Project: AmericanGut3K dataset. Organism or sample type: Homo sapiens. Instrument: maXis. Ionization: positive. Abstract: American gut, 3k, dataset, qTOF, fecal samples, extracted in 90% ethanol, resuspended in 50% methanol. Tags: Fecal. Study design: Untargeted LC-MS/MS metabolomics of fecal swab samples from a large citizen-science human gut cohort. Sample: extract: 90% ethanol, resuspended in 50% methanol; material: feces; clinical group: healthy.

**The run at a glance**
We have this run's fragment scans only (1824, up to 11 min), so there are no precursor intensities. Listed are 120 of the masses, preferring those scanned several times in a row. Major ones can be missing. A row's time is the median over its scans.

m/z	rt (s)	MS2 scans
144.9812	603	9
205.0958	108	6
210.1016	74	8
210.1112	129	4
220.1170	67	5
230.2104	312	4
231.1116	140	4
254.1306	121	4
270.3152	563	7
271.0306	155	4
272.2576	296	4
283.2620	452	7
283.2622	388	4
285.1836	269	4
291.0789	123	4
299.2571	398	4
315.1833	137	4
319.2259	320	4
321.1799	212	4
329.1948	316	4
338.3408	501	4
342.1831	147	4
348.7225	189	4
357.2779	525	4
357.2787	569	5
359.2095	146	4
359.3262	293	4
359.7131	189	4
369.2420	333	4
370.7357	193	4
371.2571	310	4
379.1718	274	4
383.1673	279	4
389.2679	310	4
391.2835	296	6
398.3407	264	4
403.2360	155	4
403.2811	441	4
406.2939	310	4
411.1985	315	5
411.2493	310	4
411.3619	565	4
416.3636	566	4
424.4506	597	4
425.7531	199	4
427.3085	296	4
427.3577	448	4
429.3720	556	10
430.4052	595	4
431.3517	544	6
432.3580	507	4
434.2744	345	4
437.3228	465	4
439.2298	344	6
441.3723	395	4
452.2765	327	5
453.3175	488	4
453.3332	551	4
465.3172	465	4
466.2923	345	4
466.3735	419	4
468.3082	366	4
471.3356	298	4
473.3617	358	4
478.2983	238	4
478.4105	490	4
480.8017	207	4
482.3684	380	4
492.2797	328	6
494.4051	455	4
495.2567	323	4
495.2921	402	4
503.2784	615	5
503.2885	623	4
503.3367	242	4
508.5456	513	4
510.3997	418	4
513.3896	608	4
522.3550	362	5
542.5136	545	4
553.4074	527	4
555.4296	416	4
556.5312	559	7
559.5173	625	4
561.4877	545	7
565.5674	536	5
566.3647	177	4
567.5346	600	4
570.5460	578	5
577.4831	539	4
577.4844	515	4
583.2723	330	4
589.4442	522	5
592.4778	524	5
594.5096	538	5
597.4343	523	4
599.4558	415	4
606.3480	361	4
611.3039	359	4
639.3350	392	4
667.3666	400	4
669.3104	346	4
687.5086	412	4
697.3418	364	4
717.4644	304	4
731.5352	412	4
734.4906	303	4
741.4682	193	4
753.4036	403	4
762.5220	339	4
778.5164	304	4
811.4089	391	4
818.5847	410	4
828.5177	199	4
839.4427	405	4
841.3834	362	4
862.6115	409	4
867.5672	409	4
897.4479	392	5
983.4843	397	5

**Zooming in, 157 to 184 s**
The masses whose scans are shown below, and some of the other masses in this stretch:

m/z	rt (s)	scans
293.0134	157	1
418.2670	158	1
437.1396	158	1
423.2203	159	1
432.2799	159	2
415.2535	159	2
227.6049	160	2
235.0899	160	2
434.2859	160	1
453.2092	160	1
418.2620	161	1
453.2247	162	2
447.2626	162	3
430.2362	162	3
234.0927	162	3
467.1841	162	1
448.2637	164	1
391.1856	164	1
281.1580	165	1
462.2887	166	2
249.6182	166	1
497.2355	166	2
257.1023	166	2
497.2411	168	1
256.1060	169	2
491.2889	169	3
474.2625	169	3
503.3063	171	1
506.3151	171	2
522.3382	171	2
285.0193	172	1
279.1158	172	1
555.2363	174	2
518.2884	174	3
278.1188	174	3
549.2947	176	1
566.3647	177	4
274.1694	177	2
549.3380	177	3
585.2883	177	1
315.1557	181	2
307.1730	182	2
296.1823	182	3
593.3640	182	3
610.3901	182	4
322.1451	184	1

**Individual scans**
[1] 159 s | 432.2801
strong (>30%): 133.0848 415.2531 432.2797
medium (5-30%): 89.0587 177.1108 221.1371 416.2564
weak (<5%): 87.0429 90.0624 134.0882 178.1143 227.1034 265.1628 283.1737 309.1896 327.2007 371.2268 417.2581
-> Likely Nonaethylene glycol, OCCOCCOCCOCCOCCOCCOCCOCCOCCO (C18H38O10, [M+NH4]+). Class: Organooxygen compounds.
Candidates for C18H38O10 [M+NH4]+, with the chance of each:
- Nonaethylene glycol, OCCOCCOCCOCCOCCOCCOCCOCCOCCO: 87%
- other: 13%
Peaks:
- m/z 89.0587 C4H9O2+ (piece *CCOCCO)
- m/z 133.0848 C6H13O3+ (piece *CCOCCOCCO)
- m/z 177.1108 C8H17O4+ (piece *CCOCCOCCOCCO)
- m/z 221.1371 C10H21O5+ (piece *CCOCCOCCOCCOCCO)
- m/z 415.2531 C18H39O10+ (NH3 lost)
- m/z 432.2797 precursor

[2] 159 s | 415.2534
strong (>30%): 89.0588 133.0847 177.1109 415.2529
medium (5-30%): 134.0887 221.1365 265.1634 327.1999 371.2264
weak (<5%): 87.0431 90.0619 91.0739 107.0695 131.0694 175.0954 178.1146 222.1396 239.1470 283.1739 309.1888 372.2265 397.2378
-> Comes out with scan 1, and the two masses fit one molecule, C18H38O10, as [M+NH4]+ there and [M+H]+ here. Nonaethylene glycol, C18H38O10, [M+H]+, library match (level 2). SMILES OCCOCCOCCOCCOCCOCCOCCOCCOCCO.
Peaks:
- m/z 87.0431 C4H7O2+
- m/z 89.0588 C4H9O2+ (piece *CCOCCO)
- m/z 91.0739 C4H11O2+ (piece *CCOCCO)
- m/z 107.0695 C4H11O3+ (piece *OCCOCCO)
- m/z 131.0694 C6H11O3+
- m/z 133.0847 C6H13O3+ (piece *CCOCCOCCO)
- m/z 175.0954 C8H15O4+
- m/z 177.1109 C8H17O4+ (piece *CCOCCOCCOCCO)
- m/z 221.1365 C10H21O5+ (piece *CCOCCOCCOCCOCCO)
- m/z 239.1470 C10H23O6+ (piece *OCCOCCOCCOCCOCCO)
- m/z 265.1634 C12H25O6+ (piece *CCOCCOCCOCCOCCOCCO)
- m/z 283.1739 C12H27O7+ (piece *OCCOCCOCCOCCOCCOCCO)
- m/z 309.1888 C14H29O7+ (piece *CCOCCOCCOCCOCCOCCOCCO)
- m/z 327.1999 C14H31O8+ (piece *OCCOCCOCCOCCOCCOCCOCCO)
- m/z 371.2264 C16H35O9+ (C2H4O lost)
- m/z 415.2529 precursor

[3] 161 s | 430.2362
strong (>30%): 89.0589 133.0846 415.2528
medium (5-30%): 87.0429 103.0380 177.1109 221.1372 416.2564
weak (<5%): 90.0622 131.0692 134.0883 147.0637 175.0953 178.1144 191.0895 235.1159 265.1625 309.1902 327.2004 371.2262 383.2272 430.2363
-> Low-mass fragments fit 103.0380 C4H7O3+, 89.0589 C4H9O2+, 87.0429 C4H7O2+.

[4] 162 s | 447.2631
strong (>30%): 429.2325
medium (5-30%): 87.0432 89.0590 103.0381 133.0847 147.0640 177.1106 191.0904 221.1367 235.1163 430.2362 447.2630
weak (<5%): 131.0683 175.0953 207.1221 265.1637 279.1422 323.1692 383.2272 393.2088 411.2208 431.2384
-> Low-mass fragments fit 103.0381 C4H7O3+, 89.0590 C4H9O2+, 87.0432 C4H7O2+.

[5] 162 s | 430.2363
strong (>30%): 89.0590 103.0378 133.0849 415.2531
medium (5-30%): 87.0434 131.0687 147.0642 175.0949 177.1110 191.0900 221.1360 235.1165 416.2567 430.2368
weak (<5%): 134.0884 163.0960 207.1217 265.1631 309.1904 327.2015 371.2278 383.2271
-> Low-mass fragments fit 103.0378 C4H7O3+, 89.0590 C4H9O2+, 87.0434 C4H7O2+.

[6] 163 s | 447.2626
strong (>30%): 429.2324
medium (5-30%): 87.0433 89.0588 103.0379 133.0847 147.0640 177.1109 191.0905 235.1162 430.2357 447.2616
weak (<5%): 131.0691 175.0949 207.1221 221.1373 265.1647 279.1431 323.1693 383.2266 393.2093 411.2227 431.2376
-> Low-mass fragments fit 103.0379 C4H7O3+, 89.0588 C4H9O2+, 87.0433 C4H7O2+.

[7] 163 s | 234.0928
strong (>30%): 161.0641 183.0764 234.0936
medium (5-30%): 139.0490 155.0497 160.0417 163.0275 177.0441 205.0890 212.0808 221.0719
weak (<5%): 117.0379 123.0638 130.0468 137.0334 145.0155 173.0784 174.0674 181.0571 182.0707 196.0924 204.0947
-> Unassigned.

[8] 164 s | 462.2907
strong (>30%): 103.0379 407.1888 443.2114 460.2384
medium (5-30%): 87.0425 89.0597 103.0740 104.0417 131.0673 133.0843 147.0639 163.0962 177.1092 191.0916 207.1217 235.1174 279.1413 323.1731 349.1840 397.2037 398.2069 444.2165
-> Likely formula C19H40O11 ([M+NH4]+, ion C19H44NO11+). Some main peaks are unassigned, so the spectrum may be mixed.

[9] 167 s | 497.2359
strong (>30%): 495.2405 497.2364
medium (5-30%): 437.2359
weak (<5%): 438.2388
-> Best ion formula, uncertain: C20H42KO11+. Another ion of the same compound would help confirm this. Some main peaks are unassigned, so the spectrum may be mixed.

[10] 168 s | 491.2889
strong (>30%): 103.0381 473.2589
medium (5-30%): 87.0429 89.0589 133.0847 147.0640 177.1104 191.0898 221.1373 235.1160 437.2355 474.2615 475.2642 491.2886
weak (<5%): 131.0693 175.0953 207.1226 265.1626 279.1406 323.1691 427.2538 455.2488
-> Best ion formula, uncertain: C28H44O5P+. This spectrum alone may not be enough to confirm it.

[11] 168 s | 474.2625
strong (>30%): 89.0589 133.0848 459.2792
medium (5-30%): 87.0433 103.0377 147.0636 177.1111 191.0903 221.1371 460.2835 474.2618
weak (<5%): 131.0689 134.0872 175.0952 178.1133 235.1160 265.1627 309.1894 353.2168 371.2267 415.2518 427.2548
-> Low-mass fragments fit 103.0377 C4H7O3+, 89.0589 C4H9O2+, 87.0433 C4H7O2+.

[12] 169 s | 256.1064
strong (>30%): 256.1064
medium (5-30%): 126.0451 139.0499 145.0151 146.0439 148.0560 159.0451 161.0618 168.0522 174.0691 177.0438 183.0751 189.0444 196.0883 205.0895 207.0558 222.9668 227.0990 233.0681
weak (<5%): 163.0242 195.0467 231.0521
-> No annotation.

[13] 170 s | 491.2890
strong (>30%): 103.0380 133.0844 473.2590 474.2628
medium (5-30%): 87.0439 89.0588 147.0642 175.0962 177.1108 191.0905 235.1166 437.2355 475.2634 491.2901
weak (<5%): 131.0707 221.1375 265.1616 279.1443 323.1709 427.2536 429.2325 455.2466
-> Best ion formula, uncertain: C28H44O5P+. This spectrum alone may not be enough to confirm it.

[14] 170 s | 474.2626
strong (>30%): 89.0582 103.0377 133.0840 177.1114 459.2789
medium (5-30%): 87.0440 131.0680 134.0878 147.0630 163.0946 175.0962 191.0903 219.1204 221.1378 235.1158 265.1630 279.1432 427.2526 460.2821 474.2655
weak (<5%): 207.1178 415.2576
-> Low-mass fragments fit 103.0377 C4H7O3+, 89.0582 C4H9O2+, 87.0440 C4H7O2+.

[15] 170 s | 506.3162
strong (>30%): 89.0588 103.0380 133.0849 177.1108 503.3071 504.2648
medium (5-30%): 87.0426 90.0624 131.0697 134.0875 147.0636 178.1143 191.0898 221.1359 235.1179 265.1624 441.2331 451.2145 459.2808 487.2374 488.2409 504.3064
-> Likely formula C21H44O12 ([M+NH4]+, ion C21H48NO12+).
Peaks:
- m/z 87.0426 C4H7O2+
- m/z 89.0588 C4H9O2+
- m/z 103.0380 C4H7O3+
- m/z 131.0697 C6H11O3+
- m/z 133.0849 C6H13O3+
- m/z 147.0636 C6H11O4+
- m/z 177.1108 C8H17O4+
- m/z 191.0898 C8H15O5+
- m/z 221.1359 C10H21O5+
- m/z 265.1624 C12H25O6+

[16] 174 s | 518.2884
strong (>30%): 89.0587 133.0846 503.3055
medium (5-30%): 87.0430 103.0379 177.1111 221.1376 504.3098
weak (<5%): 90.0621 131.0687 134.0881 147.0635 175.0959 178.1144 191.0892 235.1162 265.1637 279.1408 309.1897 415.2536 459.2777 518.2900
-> Low-mass fragments fit 103.0379 C4H7O3+, 89.0587 C4H9O2+, 87.0430 C4H7O2+.

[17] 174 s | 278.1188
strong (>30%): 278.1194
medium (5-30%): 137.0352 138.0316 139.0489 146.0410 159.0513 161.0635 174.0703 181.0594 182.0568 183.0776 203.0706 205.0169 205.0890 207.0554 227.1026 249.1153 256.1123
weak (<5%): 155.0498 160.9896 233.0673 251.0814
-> Unassigned.

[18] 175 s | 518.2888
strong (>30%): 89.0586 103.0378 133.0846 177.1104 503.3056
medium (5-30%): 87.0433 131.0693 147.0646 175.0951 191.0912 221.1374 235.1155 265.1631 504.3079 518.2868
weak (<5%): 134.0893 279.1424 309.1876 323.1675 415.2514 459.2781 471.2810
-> Low-mass fragments fit 103.0378 C4H7O3+, 89.0586 C4H9O2+, 87.0433 C4H7O2+.

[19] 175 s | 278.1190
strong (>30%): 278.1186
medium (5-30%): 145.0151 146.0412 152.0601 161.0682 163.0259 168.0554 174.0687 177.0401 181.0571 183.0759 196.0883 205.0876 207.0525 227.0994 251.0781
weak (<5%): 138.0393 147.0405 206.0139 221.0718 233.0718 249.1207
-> Unassigned.

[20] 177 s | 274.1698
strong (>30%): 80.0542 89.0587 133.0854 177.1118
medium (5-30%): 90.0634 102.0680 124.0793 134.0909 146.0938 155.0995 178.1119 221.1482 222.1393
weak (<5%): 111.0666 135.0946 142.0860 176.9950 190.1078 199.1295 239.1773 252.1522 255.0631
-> Unassigned.

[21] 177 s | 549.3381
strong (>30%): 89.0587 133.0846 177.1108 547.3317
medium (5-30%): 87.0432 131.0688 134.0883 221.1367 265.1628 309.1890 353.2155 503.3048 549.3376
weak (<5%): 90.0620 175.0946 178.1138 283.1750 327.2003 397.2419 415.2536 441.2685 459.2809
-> Low-mass fragments fit 89.0587 C4H9O2+, 87.0432 C4H7O2+.

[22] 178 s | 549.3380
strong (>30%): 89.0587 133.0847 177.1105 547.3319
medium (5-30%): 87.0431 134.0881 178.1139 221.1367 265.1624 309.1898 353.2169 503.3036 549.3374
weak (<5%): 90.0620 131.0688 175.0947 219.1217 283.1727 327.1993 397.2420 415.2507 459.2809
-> Low-mass fragments fit 89.0587 C4H9O2+, 87.0431 C4H7O2+.

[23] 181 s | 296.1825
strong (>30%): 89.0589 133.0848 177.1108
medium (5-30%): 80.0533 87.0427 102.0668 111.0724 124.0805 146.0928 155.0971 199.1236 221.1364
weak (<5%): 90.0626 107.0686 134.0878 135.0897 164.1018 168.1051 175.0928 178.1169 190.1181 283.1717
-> Low-mass fragments fit 89.0589 C4H9O2+, 87.0427 C4H7O2+.

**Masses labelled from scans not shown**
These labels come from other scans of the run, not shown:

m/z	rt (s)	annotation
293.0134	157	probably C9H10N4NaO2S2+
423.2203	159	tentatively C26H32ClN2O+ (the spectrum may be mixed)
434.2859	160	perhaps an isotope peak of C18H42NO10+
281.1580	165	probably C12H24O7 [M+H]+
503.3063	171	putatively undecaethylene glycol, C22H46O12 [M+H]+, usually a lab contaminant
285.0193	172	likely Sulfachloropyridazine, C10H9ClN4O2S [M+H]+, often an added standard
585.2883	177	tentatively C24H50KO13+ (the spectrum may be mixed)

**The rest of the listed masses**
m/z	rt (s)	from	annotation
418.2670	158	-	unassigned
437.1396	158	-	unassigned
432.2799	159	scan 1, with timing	probably [M+NH4]+ of the molecule that gives 415.2535 (putatively Nonaethylene glycol), usually a lab contaminant
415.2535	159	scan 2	putatively Nonaethylene glycol, C18H38O10 [M+H]+, usually a lab contaminant
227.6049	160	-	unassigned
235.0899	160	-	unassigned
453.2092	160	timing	probably [M+K]+ of the molecule that gives 415.2535 (putatively Nonaethylene glycol), usually a lab contaminant
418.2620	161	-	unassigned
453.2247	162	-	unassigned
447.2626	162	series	likely a PEG-type polymer or detergent, one of a series with steps of C2H4O
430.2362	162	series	likely a PEG-type polymer or detergent, one of a series with steps of C2H4O
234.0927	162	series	likely a PEG-type polymer or detergent, one of a series with steps of C2H4O
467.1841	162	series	likely a PEG-type polymer or detergent, one of a series with steps of C2H4O
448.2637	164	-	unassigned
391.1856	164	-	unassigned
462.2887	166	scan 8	probably C19H40O11 [M+NH4]+ (the spectrum may be mixed)
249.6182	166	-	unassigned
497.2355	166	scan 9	tentatively C20H42KO11+ (the spectrum may be mixed)
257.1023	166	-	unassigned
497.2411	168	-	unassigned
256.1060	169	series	likely a PEG-type polymer or detergent, one of a series with steps of C2H4O
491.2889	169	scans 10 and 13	tentatively C28H44O5P+, in a PEG-type series, so probably a contaminant
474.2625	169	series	likely a PEG-type polymer or detergent, one of a series with steps of C2H4O
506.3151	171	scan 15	probably C21H44O12 [M+NH4]+
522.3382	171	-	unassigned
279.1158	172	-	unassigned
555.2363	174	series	likely a PEG-type polymer or detergent, one of a series with steps of C2H4O
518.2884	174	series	likely a PEG-type polymer or detergent, one of a series with steps of C2H4O
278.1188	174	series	likely a PEG-type polymer or detergent, one of a series with steps of C2H4O
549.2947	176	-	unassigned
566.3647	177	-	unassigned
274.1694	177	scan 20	unassigned
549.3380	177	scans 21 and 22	unassigned
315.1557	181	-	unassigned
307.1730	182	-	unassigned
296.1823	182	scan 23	unassigned
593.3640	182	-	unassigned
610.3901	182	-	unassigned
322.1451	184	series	likely a PEG-type polymer or detergent, one of a series with steps of C2H4O

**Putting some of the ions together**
- At 159 s, 3 masses probably come from one molecule, putatively Nonaethylene glycol (C18H38O10), usually a lab contaminant: 415.2535 [M+H]+, 432.2799 [M+NH4]+ and 453.2092 [M+K]+.